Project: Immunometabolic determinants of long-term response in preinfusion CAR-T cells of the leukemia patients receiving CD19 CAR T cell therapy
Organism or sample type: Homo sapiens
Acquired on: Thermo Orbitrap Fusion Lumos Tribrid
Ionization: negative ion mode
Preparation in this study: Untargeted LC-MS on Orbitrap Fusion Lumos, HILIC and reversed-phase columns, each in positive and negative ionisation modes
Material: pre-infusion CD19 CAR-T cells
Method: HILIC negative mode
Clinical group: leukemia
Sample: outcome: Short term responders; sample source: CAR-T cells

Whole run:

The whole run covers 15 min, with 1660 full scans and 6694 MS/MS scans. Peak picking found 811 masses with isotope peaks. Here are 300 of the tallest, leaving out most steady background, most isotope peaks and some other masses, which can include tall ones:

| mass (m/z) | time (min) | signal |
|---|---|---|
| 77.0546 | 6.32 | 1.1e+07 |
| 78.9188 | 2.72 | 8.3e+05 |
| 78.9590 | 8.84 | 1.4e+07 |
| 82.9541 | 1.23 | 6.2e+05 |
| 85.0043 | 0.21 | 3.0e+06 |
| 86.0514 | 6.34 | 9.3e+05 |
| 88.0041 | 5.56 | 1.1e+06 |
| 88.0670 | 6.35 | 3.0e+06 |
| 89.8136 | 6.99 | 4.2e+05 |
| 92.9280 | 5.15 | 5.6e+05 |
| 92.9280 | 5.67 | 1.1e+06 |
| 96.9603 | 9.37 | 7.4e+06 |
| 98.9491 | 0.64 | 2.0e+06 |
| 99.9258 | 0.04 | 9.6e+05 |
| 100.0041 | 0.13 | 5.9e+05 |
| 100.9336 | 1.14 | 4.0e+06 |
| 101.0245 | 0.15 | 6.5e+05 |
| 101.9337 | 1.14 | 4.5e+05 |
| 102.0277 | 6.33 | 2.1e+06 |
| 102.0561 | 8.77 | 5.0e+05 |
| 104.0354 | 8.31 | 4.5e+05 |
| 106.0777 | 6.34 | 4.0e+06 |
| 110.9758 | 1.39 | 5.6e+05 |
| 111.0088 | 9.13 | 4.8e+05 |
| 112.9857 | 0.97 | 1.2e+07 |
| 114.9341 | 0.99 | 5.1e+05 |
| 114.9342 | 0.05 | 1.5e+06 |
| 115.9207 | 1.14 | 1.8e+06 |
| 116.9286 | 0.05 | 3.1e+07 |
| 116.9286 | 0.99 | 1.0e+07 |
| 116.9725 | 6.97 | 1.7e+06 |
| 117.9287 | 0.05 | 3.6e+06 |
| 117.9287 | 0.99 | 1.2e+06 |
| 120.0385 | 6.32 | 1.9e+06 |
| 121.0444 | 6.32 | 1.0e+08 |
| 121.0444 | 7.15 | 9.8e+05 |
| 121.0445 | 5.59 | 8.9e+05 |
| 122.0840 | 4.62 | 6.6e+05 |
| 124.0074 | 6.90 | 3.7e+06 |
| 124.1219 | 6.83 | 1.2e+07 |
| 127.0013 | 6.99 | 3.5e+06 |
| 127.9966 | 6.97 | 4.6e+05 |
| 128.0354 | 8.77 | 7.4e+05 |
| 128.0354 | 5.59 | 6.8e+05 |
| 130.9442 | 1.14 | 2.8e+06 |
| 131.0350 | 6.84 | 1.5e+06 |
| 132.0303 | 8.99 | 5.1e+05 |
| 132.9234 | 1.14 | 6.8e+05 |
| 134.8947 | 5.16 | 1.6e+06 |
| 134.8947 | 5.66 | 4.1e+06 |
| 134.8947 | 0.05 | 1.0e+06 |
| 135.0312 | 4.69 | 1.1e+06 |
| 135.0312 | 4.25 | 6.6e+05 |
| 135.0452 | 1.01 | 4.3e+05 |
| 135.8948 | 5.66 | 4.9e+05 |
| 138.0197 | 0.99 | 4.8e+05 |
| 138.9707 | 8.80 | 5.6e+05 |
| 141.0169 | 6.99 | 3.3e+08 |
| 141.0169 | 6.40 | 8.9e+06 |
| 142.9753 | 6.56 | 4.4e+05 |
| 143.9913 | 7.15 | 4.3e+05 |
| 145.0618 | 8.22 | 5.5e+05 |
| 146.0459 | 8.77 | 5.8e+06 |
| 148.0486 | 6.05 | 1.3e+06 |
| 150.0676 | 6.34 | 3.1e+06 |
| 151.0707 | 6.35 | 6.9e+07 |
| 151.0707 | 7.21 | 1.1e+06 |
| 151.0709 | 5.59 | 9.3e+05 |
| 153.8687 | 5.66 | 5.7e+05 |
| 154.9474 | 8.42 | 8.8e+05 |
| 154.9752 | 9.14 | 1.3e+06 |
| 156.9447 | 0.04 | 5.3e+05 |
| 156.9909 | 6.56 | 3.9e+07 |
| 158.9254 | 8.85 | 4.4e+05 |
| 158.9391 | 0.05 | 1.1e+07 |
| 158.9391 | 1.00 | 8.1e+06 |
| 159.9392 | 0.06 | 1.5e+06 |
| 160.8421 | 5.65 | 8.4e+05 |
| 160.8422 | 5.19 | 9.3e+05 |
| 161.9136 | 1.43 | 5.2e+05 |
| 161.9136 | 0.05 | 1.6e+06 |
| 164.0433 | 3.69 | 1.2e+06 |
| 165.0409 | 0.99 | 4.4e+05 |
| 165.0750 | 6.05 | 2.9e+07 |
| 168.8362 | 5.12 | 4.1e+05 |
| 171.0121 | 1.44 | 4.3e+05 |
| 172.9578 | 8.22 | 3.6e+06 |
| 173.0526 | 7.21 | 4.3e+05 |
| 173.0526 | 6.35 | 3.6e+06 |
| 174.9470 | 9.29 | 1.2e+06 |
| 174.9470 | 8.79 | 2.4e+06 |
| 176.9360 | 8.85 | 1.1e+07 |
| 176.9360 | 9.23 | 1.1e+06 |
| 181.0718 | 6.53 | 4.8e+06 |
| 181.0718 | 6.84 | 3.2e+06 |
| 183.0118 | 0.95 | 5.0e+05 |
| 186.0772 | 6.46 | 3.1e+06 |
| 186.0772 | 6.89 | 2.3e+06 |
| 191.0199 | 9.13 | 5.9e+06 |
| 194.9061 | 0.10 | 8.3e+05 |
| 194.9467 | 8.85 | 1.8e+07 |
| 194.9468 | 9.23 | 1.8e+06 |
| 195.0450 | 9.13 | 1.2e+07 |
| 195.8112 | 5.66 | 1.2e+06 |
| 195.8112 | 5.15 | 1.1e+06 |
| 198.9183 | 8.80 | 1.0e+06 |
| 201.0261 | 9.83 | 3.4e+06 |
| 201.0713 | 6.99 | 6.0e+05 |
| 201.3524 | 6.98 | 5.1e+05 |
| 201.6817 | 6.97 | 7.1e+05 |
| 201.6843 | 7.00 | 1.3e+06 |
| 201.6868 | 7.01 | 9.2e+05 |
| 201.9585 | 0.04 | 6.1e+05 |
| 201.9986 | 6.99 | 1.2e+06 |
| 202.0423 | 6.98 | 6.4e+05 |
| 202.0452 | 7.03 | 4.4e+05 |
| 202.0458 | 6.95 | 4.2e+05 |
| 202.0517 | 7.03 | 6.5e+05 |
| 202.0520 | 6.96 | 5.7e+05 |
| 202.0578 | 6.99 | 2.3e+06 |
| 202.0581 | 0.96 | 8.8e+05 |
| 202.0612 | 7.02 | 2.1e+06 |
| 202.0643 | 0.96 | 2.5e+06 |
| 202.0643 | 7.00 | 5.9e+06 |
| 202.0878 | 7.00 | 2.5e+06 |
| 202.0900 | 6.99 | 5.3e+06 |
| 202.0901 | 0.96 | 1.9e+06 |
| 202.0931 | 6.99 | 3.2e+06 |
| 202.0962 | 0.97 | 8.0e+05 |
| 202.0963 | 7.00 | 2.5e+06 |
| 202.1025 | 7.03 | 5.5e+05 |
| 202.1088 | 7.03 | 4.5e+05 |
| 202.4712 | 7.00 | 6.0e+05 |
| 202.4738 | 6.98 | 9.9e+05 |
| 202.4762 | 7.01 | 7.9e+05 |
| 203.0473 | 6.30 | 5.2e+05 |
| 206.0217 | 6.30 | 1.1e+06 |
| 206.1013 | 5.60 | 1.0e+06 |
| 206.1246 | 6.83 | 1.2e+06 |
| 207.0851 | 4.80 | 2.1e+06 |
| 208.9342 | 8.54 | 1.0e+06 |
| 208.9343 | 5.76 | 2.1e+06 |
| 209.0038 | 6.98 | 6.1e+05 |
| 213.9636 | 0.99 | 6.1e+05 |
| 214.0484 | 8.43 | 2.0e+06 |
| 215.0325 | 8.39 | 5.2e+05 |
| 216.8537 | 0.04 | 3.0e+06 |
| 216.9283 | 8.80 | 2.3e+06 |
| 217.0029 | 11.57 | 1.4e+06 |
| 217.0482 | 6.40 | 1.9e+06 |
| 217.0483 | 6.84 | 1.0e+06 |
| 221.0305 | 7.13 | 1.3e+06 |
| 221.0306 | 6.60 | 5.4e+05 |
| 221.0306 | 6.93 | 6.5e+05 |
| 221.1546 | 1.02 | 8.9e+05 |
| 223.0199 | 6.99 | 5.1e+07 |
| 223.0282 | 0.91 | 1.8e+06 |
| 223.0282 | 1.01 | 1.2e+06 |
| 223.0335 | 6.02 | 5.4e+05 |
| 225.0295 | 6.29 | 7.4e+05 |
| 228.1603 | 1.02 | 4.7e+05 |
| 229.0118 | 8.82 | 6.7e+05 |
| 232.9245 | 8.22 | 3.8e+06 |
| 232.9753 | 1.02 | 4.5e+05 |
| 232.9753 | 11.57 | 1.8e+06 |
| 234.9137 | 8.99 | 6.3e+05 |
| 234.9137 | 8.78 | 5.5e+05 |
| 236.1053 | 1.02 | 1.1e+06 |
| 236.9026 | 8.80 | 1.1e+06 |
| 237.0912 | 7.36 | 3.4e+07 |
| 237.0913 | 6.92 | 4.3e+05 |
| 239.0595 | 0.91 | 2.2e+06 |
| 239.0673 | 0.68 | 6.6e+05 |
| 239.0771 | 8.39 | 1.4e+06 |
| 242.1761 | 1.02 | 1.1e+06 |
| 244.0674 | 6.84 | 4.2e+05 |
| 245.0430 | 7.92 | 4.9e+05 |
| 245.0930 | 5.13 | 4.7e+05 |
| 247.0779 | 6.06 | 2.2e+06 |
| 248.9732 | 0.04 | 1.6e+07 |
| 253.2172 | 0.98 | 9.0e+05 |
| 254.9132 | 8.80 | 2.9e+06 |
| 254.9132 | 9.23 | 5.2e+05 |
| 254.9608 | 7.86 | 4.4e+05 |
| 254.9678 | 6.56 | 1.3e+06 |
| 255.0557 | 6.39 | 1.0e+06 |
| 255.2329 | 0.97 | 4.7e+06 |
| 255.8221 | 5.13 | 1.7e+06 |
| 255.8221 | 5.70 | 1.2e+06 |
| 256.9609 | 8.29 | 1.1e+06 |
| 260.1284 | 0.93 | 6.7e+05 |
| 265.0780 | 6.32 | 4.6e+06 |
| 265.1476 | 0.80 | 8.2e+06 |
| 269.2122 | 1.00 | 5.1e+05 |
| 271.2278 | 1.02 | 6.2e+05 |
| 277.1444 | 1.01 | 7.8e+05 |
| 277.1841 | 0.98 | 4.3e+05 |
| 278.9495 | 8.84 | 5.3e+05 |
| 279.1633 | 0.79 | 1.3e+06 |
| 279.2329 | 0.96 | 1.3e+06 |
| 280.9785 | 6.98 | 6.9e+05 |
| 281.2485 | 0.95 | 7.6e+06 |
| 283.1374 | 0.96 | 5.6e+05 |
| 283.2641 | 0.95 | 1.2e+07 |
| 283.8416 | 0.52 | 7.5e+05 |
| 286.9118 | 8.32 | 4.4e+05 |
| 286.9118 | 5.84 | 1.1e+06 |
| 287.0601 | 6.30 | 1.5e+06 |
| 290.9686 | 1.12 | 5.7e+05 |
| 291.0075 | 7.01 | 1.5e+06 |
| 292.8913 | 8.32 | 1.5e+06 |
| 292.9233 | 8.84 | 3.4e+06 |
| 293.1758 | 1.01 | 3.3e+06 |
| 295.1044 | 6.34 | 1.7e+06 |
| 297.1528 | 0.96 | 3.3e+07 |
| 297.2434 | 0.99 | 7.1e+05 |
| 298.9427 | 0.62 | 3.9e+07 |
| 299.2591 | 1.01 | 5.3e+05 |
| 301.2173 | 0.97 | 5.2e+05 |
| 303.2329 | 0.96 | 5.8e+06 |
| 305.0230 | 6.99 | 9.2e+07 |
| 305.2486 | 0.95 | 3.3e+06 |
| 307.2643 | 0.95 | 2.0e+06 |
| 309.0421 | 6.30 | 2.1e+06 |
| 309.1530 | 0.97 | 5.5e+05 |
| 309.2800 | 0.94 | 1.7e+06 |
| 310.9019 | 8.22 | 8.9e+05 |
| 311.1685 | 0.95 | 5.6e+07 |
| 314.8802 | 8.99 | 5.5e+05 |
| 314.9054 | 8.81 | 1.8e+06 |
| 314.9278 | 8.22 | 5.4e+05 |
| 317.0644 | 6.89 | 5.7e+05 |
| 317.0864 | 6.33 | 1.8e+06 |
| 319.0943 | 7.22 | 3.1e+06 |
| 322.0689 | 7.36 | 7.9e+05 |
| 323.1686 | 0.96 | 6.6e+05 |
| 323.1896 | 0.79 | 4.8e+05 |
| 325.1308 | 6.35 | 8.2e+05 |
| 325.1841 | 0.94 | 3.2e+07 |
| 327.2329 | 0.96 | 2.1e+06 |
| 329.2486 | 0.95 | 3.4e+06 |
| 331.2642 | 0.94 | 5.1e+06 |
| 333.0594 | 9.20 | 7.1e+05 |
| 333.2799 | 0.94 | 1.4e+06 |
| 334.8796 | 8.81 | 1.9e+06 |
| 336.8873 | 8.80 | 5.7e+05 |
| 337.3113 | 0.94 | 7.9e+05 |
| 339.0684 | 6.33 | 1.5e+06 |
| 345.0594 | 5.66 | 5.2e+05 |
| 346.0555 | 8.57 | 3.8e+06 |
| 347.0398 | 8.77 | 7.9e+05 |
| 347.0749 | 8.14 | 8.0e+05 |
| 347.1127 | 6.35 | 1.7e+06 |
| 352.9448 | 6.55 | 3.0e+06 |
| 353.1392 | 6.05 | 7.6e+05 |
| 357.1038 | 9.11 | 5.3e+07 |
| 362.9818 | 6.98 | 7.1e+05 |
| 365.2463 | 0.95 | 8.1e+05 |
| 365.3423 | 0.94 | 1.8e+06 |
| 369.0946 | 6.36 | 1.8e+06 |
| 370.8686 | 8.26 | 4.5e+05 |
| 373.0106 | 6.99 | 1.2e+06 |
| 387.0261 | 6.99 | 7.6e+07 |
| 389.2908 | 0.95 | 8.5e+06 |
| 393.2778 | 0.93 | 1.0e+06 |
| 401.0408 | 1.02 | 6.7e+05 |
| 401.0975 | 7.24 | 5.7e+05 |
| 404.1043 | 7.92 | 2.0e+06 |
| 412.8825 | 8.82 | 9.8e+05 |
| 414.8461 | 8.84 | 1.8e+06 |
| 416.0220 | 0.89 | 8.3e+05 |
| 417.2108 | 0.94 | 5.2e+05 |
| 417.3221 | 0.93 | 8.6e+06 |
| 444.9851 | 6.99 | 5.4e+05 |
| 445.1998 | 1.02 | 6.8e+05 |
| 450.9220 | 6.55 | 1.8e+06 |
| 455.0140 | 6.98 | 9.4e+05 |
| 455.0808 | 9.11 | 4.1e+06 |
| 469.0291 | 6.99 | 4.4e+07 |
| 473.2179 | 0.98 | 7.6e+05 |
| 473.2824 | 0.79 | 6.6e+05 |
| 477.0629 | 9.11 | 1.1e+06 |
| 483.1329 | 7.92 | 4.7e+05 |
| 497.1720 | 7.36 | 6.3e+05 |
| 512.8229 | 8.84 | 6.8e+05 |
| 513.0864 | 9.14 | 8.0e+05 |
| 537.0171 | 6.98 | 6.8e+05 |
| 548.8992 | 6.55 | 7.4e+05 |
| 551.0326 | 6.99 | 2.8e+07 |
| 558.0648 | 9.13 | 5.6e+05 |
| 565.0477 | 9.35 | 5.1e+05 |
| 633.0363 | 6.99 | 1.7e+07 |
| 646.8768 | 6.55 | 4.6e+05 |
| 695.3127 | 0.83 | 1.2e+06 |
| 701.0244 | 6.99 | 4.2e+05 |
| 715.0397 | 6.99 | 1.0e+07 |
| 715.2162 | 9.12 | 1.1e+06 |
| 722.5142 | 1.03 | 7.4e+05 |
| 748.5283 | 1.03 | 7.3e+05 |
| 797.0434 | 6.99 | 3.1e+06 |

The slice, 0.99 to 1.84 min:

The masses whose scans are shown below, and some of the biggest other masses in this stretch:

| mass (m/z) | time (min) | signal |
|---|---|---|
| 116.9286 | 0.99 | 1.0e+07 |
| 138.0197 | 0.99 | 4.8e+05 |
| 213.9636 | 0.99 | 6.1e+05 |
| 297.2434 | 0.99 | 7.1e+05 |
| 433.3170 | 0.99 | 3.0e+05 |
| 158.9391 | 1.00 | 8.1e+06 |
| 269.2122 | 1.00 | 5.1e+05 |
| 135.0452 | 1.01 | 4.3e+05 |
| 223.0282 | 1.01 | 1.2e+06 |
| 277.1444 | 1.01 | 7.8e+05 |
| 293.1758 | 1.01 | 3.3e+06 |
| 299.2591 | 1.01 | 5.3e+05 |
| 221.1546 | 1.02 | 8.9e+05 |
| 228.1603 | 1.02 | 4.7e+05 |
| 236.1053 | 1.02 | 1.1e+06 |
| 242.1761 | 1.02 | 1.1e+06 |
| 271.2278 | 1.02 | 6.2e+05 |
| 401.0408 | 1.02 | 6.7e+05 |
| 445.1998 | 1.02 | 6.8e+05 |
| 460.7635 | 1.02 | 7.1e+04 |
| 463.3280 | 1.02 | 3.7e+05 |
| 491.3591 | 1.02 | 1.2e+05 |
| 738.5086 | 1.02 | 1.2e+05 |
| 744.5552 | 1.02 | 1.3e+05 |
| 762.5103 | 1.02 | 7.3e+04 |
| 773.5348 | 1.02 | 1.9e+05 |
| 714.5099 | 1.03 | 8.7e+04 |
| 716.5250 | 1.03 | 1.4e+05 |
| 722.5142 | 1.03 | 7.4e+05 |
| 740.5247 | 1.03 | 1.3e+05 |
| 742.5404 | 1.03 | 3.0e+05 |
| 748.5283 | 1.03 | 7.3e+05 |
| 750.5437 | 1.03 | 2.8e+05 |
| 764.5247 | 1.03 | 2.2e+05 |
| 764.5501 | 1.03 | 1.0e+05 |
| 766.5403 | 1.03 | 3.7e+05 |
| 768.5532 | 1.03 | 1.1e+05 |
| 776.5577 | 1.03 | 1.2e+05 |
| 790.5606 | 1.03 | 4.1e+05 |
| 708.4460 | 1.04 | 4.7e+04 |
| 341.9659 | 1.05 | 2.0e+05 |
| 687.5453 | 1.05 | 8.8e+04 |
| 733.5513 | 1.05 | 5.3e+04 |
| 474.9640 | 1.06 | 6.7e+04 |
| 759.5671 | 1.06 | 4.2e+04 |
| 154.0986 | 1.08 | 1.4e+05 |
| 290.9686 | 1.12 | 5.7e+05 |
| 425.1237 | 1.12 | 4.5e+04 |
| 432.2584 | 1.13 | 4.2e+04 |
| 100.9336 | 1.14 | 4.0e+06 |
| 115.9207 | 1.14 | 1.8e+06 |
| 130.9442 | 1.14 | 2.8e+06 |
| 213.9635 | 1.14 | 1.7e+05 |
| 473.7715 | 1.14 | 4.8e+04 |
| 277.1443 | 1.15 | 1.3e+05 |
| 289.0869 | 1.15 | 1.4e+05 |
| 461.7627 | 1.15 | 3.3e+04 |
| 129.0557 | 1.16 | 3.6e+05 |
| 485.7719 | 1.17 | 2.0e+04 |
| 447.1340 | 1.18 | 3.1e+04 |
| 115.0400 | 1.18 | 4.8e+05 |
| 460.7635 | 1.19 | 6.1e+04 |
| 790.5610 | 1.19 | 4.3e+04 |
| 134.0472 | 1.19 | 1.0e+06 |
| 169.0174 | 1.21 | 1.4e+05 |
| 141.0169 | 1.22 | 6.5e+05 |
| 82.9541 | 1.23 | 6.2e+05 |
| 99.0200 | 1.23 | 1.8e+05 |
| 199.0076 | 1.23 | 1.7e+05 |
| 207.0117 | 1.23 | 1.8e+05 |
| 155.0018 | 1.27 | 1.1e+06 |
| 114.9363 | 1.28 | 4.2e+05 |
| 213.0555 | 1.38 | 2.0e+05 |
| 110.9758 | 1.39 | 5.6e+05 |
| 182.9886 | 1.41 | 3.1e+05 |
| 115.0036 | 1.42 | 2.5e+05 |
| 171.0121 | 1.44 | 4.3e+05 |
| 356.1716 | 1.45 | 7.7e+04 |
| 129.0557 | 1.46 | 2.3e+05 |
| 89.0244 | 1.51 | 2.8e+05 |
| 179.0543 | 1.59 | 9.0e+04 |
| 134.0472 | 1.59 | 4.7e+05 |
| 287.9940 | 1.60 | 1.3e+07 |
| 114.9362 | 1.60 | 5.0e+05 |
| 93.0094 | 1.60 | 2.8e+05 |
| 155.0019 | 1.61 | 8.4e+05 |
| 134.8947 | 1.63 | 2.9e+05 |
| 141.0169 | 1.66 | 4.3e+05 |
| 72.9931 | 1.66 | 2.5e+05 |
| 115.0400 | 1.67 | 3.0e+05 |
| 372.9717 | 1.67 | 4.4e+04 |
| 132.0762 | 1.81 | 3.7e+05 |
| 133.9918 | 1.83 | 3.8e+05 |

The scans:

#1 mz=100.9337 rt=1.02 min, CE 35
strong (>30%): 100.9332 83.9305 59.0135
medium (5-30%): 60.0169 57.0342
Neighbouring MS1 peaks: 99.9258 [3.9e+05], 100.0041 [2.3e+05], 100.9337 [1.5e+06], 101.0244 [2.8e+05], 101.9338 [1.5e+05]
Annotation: No confident match or formula.

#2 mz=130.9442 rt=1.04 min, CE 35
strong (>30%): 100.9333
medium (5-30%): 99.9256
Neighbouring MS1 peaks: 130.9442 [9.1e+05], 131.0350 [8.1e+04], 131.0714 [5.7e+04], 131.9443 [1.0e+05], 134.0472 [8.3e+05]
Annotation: Likely inorganic or metal-containing ion. Confidence 0.80.

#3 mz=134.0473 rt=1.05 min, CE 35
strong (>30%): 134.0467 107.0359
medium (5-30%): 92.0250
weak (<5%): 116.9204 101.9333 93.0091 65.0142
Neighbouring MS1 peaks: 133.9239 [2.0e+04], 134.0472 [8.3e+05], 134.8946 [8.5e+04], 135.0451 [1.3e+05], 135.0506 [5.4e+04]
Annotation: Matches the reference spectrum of Adenine. Formula C5H5N5, ion [M-H]-, structure Nc1ncnc2[nH]cnc12.
Fragment ions: 134.0467 = C5H4N5- precursor; 107.0359 = C4H3N4- (HCN lost); 92.0250 = C4H2N3- (CH2N2 lost); 65.0142 = C3HN2- (C2H3N3 lost)

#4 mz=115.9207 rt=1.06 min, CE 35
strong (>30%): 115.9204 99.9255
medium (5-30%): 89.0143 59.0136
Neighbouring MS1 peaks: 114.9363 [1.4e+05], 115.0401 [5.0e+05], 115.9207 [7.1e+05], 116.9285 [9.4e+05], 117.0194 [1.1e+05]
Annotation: Likely inorganic or metal-containing ion. This scan alone may not settle the call. Confidence 0.78.

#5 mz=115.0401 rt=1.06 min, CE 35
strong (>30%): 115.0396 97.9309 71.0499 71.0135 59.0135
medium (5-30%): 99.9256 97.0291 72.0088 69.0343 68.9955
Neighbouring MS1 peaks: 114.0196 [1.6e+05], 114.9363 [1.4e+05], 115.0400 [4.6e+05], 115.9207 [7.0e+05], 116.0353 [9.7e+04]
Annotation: Composition C5H7O3-; not identified further. Confidence 1.00.
Fragment ions: 115.0396 = C5H7O3- precursor; 97.0291 = C5H5O2- (H2O lost); 71.0499 = C4H7O- (CO2 lost); 71.0135 = C3H3O2- (C2H4O lost); 69.0343 = C4H5O- (CH2O2 lost); 59.0135 = C2H3O2- (C3H4O lost)

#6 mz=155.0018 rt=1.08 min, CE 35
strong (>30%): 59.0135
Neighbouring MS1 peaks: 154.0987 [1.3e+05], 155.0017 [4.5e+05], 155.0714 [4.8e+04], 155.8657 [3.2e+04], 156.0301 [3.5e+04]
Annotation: Ion formula probably C3H7O5S-. This spectrum alone may not be enough to confirm it. Confidence 0.84.
Fragment ions: 59.0135 = C2H3O2- (CH4O3S lost)
Possible structures for C3H8O5S [M-H]- (probability): LLQ, O=S(=O)(O)CC(O)CO (0.45); 2,2-dihydroxypropane-1-sulfonic acid, CC(O)(O)CS(=O)(=O)O (0.03); none of these (0.52)

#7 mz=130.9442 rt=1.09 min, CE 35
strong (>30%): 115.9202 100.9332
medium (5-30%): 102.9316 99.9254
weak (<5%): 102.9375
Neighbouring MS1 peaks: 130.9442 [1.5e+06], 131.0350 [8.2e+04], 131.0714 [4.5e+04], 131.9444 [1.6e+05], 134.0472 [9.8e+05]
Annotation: Likely inorganic or metal-containing ion. Confidence 0.80.

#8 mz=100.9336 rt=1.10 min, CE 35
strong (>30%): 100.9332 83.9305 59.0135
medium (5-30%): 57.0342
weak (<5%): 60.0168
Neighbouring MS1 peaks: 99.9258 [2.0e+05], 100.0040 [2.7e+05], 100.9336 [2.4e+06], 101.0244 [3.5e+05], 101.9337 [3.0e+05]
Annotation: Not annotated.

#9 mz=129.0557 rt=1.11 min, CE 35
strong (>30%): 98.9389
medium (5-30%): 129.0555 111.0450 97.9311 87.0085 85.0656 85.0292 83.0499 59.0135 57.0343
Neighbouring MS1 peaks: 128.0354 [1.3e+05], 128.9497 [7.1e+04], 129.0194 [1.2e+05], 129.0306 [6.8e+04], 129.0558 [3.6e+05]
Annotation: Composition C6H9O3-; not identified further. Much of the strong signal is not assigned to this ion.

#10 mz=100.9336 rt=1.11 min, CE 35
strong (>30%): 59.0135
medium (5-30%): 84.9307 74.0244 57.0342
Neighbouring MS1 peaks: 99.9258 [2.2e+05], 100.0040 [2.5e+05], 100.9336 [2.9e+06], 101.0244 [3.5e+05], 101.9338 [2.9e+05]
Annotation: No confident match or formula.

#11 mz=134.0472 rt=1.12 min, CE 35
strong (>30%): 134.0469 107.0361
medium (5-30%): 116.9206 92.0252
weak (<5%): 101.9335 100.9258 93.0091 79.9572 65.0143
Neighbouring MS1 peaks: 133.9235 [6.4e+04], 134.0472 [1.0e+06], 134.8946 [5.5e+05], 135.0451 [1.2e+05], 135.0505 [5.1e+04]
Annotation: [M-H]-, C5H5N5, Nc1ncnc2[nH]cnc12, Adenine [level 2]. Belongs to Organoheterocyclic compounds / Imidazopyrimidines.
Fragment ions: 134.0469 = C5H4N5- precursor; 107.0361 = C4H3N4- (HCN lost); 92.0252 = C4H2N3- (CH2N2 lost); 65.0143 = C3HN2- (C2H3N3 lost)

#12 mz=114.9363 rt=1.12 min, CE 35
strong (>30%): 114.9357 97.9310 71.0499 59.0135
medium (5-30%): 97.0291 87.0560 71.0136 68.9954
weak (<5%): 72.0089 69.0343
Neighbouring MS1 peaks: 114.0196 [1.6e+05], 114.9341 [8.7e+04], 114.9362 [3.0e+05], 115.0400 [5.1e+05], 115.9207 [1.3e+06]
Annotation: Unassigned. The spectrum may be mixed.

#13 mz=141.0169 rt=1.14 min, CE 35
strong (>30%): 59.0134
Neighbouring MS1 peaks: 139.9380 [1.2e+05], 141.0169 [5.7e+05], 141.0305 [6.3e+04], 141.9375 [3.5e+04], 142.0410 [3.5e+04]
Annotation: Ion C4H6NaO4-, likely [M+Na-2H]- of C4H8O4; structure open. Another ion of the same compound would help confirm this. Confidence 0.83.
Fragment ions: 59.0134 = C2H3O2- (C2H3NaO2 lost)

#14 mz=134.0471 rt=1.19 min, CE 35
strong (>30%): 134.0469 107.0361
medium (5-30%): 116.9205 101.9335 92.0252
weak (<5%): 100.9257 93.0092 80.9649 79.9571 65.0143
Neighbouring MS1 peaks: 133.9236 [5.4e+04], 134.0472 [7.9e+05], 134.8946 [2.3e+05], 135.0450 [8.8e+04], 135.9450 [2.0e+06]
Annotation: Level 3: C5H5N5 | [M-H]- | Adenine or isomer | Nc1ncnc2[nH]cnc12. Class: Organoheterocyclic compounds > Imidazopyrimidines.
Fragment ions: 134.0469 = C5H4N5- precursor; 107.0361 = C4H3N4- (HCN lost); 92.0252 = C4H2N3- (CH2N2 lost); 65.0143 = C3HN2- (C2H3N3 lost)

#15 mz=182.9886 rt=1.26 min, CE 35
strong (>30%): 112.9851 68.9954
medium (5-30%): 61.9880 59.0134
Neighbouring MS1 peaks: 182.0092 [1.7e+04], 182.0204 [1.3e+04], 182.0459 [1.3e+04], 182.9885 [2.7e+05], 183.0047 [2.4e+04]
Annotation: Composition C3HF6O2-; not identified further. Confidence 0.99. Class: Organooxygen compounds.
Fragment ions: 112.9851 = C2F3O2- (CHF3 lost); 68.9954 = CF3-

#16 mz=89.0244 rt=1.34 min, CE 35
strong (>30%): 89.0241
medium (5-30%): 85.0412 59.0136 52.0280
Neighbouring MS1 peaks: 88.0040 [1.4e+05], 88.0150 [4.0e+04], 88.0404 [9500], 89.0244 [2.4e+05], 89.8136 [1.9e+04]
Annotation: Ion C3H5O3-, likely [M-H]- of C3H6O3; structure open. Confidence 0.94.
Fragment ions: 89.0241 = C3H5O3- precursor; 59.0136 = C2H3O2- (CH2O lost)
Possible structures for C3H6O3 [M-H]- (probability): 3-hydroxypropionic acid, O=C(O)CCO (0.36); 3-(hydroxymethyl)oxiran-2-ol, OCC1OC1O (0.10); Methoxyacetic acid, COCC(=O)O (0.10); none of these (0.44)

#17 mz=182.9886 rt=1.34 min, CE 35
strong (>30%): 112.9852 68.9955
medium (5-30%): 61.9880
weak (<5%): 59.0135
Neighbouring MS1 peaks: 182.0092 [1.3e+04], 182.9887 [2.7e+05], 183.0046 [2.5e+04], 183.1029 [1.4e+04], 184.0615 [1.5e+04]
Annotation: Composition C3HF6O2-; not identified further. Confidence 0.99. Class: Organooxygen compounds.
Fragment ions: 112.9852 = C2F3O2- (CHF3 lost); 68.9955 = CF3-

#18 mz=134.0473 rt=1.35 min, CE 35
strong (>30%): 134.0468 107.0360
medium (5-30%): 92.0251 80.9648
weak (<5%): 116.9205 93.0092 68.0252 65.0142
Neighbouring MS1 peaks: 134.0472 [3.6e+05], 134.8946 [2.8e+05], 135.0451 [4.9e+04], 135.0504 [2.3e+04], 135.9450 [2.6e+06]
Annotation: Best structure, with high confidence: Adenine, Nc1nc[nH]c2ncnc1-2 (C5H5N5, [M-H]-). Confidence 0.94.
Fragment ions: 134.0468 = C5H4N5- precursor; 107.0360 = C4H3N4- (HCN lost); 92.0251 = C4H2N3- (CH2N2 lost); 65.0142 = C3HN2- (C2H3N3 lost)
Possible structures for C5H5N5 [M-H]- (probability): Adenine, Nc1nc[nH]c2ncnc1-2 (0.94); none of these (0.06)

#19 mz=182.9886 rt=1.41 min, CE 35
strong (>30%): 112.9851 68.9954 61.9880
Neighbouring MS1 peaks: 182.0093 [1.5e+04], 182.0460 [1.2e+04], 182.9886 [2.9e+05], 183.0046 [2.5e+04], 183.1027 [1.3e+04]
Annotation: Composition C3HF6O2-; not identified further. Confidence 0.99. Class: Organooxygen compounds.
Fragment ions: 112.9851 = C2F3O2- (CHF3 lost); 68.9954 = CF3-

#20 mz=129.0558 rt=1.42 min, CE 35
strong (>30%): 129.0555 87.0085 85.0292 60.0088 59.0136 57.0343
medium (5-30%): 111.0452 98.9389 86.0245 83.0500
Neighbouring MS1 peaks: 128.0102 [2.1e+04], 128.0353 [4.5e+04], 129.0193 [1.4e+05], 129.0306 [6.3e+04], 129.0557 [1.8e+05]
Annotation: Composition C6H9O3-; not identified further. Confidence 1.00.
Fragment ions: 129.0555 = C6H9O3- precursor; 111.0452 = C6H7O2- (H2O lost); 87.0085 = C3H3O3- (C3H6 lost); 85.0292 = C4H5O2- (C2H4O lost); 83.0500 = C5H7O- (CH2O2 lost); 59.0136 = C2H3O2- (C4H6O lost); 57.0343 = C3H5O- (C3H4O2 lost)

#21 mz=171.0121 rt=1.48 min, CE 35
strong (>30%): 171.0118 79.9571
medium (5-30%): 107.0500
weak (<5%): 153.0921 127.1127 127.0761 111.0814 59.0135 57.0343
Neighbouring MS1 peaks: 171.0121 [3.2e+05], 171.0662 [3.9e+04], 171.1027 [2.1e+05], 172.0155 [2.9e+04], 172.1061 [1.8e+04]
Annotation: Composition C7H7O3S-; not identified further. Confidence 1.00.
Fragment ions: 171.0118 = C7H7O3S- precursor; 107.0500 = C7H7O- (O2S lost); 59.0135 = C2H3O2-; 57.0343 = C3H5O-

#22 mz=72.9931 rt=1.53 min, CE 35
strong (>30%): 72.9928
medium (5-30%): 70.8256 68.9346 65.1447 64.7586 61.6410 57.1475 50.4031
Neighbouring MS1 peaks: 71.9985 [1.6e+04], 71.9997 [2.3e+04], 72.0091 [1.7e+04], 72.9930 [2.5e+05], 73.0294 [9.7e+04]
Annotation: Composition C2HO3-; not identified further. Possibly formed in the source.

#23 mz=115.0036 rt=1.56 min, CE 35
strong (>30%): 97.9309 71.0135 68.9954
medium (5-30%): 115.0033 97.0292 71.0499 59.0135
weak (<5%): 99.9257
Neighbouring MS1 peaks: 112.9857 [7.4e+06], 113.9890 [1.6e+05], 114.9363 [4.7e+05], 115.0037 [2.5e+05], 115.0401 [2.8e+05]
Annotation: Composition C4H3O4-; not identified further. The spectrum may be mixed.

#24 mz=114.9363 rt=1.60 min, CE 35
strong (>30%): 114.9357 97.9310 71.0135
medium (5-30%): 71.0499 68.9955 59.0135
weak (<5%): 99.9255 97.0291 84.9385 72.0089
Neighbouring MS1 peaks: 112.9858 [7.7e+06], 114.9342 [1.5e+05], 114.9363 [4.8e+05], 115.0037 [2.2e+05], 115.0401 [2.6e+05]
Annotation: Unassigned. The spectrum may be mixed.

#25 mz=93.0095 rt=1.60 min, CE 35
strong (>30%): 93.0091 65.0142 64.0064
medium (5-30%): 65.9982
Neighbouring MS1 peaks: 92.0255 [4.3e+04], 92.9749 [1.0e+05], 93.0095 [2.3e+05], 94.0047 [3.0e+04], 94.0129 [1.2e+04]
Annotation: [M-H]- of C4H2N2O; best candidate, uncertain: 2-(hydroxymethylidene)propanedinitrile, N#CC(C#N)=CO. Confidence 0.52.
Fragment ions: 93.0091 = C4HN2O- precursor; 65.9982 = C3NO- (HCN lost); 65.0142 = C3HN2- (CO lost); 64.0064 = C3N2-•
Possible structures for C4H2N2O [M-H]- (probability): 2-(hydroxymethylidene)propanedinitrile, N#CC(C#N)=CO (0.52); none of these (0.48)

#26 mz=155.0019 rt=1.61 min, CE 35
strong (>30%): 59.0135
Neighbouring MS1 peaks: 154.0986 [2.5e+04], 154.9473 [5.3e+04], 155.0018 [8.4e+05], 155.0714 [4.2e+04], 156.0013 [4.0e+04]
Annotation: Ion formula probably C3H7O5S-. This spectrum alone may not be enough to confirm it. Confidence 0.84.
Fragment ions: 59.0135 = C2H3O2- (CH4O3S lost)
Possible structures for C3H8O5S [M-H]- (probability): LLQ, O=S(=O)(O)CC(O)CO (0.45); 2,2-dihydroxypropane-1-sulfonic acid, CC(O)(O)CS(=O)(=O)O (0.03); none of these (0.52)

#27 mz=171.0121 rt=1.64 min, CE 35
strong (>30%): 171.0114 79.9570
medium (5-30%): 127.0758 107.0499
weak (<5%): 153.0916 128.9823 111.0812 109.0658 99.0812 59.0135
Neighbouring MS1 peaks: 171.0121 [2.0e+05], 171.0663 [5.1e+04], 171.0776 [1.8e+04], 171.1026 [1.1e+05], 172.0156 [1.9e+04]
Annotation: Ranked ion formulas (unconfirmed): C7H7O3S- 0.95. If right, neutral C7H8O3S, [M-H]-. Assuming C7H7O3S-: assigned ions: 107.0499 C7H7O-, 59.0135 C2H3O2-. The spectrum may be mixed.

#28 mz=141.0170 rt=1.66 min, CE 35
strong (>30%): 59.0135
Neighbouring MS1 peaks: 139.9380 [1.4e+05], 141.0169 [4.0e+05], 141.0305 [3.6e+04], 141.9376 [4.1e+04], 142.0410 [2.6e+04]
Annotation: Ion C4H6NaO4-, likely [M+Na-2H]- of C4H8O4; structure open. Another ion of the same compound would help confirm this. Confidence 0.83.
Fragment ions: 59.0135 = C2H3O2- (C2H3NaO2 lost)

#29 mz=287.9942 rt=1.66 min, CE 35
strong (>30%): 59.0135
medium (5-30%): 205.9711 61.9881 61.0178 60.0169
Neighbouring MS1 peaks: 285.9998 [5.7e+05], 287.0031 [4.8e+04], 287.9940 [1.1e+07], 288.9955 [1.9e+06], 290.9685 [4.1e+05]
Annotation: Low-mass fragments fit 59.0135 C2H3O2-. Ranked ion formulas (unconfirmed): C8H8N3O5P2- 0.15.

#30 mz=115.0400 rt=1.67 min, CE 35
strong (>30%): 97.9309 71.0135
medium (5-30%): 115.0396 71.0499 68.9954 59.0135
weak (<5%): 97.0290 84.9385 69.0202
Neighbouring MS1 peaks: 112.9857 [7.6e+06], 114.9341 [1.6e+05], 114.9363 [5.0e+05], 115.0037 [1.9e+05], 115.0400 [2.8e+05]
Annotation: Composition C5H7O3-; not identified further. The spectrum may be mixed.

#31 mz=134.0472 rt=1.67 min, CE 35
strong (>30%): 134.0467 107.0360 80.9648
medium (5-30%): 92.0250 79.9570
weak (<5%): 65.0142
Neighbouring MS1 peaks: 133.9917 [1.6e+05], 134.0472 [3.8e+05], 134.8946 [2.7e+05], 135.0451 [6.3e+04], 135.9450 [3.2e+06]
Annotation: Composition C5H4N5-; not identified further. This scan alone may not settle the call.

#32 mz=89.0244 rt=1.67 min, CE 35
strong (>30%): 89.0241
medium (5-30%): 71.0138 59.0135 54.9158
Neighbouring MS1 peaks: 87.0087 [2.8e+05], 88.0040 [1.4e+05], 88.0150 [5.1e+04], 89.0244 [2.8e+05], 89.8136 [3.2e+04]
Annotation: Ion C3H5O3-, likely [M-H]- of C3H6O3; structure open. Confidence 0.89.
Fragment ions: 89.0241 = C3H5O3- precursor; 71.0138 = C3H3O2- (H2O lost); 59.0135 = C2H3O2- (CH2O lost)
Possible structures for C3H6O3 [M-H]- (probability): cyclopropane-1,1,2-triol, OC1CC1(O)O (0.26); 3-(hydroxymethyl)oxiran-2-ol, OCC1OC1O (0.12); Dihydroxyacetone, O=C(CO)CO (0.11); none of these (0.51)

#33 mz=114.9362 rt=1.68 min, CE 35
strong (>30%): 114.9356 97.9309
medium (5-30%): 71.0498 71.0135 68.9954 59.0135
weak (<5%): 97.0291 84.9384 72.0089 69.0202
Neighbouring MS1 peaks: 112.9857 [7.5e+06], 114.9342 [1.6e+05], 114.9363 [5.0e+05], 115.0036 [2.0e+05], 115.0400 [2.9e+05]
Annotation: Unknown. The spectrum may be mixed.

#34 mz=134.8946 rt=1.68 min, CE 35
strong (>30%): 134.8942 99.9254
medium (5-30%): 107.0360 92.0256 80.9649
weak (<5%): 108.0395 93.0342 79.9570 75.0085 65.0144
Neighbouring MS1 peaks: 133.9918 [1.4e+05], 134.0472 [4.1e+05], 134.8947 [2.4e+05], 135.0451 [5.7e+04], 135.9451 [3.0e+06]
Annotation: No confident match or formula.

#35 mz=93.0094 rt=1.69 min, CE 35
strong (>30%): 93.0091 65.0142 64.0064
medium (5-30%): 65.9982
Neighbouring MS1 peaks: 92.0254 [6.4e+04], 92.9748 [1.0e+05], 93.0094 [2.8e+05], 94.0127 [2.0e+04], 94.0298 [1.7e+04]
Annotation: [M-H]- of C4H2N2O; best candidate, uncertain: 2-(hydroxymethylidene)propanedinitrile, N#CC(C#N)=CO. Confidence 0.52.
Fragment ions: 93.0091 = C4HN2O- precursor; 65.9982 = C3NO- (HCN lost); 65.0142 = C3HN2- (CO lost); 64.0064 = C3N2-•
Possible structures for C4H2N2O [M-H]- (probability): 2-(hydroxymethylidene)propanedinitrile, N#CC(C#N)=CO (0.52); none of these (0.48)

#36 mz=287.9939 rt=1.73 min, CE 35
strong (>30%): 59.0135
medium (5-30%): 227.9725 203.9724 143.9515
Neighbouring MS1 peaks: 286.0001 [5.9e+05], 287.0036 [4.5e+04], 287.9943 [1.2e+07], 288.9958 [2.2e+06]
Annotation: Low-mass fragments fit 59.0135 C2H3O2-. Ranked ion formulas (unconfirmed): C8H6N3O7S- 0.08.

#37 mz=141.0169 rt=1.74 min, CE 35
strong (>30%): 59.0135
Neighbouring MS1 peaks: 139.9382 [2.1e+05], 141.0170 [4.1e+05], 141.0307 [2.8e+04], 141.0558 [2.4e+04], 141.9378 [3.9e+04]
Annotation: Ion C4H6NaO4-, likely [M+Na-2H]- of C4H8O4; structure open. Another ion of the same compound would help confirm this. Confidence 0.83.
Fragment ions: 59.0135 = C2H3O2- (C2H3NaO2 lost)

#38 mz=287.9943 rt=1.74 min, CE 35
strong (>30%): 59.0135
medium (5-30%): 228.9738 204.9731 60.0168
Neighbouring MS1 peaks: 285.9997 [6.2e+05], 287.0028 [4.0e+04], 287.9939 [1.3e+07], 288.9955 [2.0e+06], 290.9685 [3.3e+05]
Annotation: Low-mass fragments fit 59.0135 C2H3O2-. Ranked ion formulas (unconfirmed): C8H8N3O5P2- 0.24.

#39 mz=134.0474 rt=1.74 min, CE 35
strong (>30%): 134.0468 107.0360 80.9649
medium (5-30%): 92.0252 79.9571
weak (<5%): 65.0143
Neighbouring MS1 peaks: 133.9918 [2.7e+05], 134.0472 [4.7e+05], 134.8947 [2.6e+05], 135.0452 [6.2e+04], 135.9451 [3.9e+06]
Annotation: Composition C5H4N5-; not identified further.

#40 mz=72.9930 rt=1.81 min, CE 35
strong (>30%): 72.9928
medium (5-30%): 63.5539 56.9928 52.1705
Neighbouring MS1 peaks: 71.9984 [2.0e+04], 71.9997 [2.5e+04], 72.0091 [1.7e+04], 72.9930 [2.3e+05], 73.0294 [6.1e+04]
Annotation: Composition C2HO3-; not identified further. This scan alone may not settle the call.

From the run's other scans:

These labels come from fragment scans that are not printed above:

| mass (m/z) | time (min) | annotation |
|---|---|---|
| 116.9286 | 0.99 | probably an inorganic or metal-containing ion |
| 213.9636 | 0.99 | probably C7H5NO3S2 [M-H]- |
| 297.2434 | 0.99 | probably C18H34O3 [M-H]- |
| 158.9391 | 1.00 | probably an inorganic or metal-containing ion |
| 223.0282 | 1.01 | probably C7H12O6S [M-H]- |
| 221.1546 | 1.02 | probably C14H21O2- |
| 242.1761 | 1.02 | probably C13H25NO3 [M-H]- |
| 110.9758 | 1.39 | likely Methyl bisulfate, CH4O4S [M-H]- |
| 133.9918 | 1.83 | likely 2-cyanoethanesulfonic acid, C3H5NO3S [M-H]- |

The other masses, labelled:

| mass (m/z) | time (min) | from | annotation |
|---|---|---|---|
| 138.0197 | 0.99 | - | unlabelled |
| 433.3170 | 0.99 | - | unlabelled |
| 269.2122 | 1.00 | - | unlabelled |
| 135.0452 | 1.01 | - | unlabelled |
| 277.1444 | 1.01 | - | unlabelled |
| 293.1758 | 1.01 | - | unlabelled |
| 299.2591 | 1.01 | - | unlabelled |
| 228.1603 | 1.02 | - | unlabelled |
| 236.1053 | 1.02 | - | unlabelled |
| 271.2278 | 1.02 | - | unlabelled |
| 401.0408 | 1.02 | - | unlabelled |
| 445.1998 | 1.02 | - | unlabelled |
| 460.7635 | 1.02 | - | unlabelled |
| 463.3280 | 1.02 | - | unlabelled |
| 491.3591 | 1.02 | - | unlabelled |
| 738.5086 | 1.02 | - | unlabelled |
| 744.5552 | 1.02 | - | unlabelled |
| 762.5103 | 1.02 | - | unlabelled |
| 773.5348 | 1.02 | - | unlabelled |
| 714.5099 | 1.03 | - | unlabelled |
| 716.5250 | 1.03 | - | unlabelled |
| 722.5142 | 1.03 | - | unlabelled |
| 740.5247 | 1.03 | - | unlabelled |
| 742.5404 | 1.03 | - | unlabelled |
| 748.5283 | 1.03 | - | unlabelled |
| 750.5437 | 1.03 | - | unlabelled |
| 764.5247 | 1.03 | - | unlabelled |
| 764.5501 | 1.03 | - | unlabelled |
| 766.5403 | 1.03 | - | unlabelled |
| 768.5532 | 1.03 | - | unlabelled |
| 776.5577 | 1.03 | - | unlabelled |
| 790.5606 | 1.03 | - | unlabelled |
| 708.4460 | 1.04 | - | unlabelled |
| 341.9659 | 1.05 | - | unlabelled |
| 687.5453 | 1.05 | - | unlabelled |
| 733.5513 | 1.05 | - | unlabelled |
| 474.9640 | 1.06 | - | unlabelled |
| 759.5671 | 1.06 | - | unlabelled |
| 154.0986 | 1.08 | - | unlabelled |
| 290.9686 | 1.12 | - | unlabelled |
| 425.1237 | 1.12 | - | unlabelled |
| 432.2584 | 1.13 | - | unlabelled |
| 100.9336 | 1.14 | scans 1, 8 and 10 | unlabelled |
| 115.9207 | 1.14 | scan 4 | probably an inorganic or metal-containing ion |
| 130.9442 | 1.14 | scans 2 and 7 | probably an inorganic or metal-containing ion |
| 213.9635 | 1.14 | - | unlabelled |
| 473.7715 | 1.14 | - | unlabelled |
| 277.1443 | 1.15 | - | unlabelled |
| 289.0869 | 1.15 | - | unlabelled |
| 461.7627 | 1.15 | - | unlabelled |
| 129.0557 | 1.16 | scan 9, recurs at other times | probably C6H9O3- (the spectrum may be mixed) (perhaps background, or a peak's tail) |
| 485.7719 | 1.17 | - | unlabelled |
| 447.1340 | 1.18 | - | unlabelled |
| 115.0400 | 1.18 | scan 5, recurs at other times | C5H7O3- (perhaps background, or a peak's tail) |
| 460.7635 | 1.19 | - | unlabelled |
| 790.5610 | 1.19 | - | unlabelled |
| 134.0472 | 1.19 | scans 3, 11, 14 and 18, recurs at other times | putatively Adenine, C5H5N5 [M-H]- (perhaps background, or a peak's tail) |
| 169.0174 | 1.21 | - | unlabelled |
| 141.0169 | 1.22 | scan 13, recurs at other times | probably C4H8O4 [M+Na-2H]- (perhaps background, or a peak's tail) |
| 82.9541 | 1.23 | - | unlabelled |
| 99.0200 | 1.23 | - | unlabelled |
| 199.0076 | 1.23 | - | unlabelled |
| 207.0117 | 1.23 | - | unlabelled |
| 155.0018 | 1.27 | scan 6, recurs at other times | tentatively C3H7O5S- (perhaps background, or a peak's tail) |
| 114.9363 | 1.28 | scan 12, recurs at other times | unlabelled (perhaps background, or a peak's tail) |
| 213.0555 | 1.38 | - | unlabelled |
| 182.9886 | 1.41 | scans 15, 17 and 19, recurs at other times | C3HF6O2- (perhaps background, or a peak's tail) |
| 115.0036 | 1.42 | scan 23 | probably C4H3O4- (the spectrum may be mixed) |
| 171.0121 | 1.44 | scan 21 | C7H7O3S- |
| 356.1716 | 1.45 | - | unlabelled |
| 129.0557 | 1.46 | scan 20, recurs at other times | C6H9O3- (perhaps background, or a peak's tail) |
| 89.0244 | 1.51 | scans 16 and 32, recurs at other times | probably C3H6O3 [M-H]- (perhaps background, or a peak's tail) |
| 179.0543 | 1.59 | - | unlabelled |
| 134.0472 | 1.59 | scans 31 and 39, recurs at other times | probably C5H4N5- (perhaps background, or a peak's tail) |
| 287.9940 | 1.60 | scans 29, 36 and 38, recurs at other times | unlabelled (perhaps background, or a peak's tail) |
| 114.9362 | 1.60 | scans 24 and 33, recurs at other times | unlabelled (perhaps background, or a peak's tail) |
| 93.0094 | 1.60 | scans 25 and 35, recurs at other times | tentatively 2-(hydroxymethylidene)propanedinitrile, C4H2N2O [M-H]- (perhaps background, or a peak's tail) |
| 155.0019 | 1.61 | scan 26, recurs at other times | tentatively C3H7O5S- (perhaps background, or a peak's tail) |
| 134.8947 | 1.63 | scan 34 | unlabelled |
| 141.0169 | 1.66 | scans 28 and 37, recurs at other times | probably C4H8O4 [M+Na-2H]- (perhaps background, or a peak's tail) |
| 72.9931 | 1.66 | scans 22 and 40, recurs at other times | probably C2HO3- (perhaps background, or a peak's tail) |
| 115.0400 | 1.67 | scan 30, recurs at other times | probably C5H7O3- (the spectrum may be mixed) (perhaps background, or a peak's tail) |
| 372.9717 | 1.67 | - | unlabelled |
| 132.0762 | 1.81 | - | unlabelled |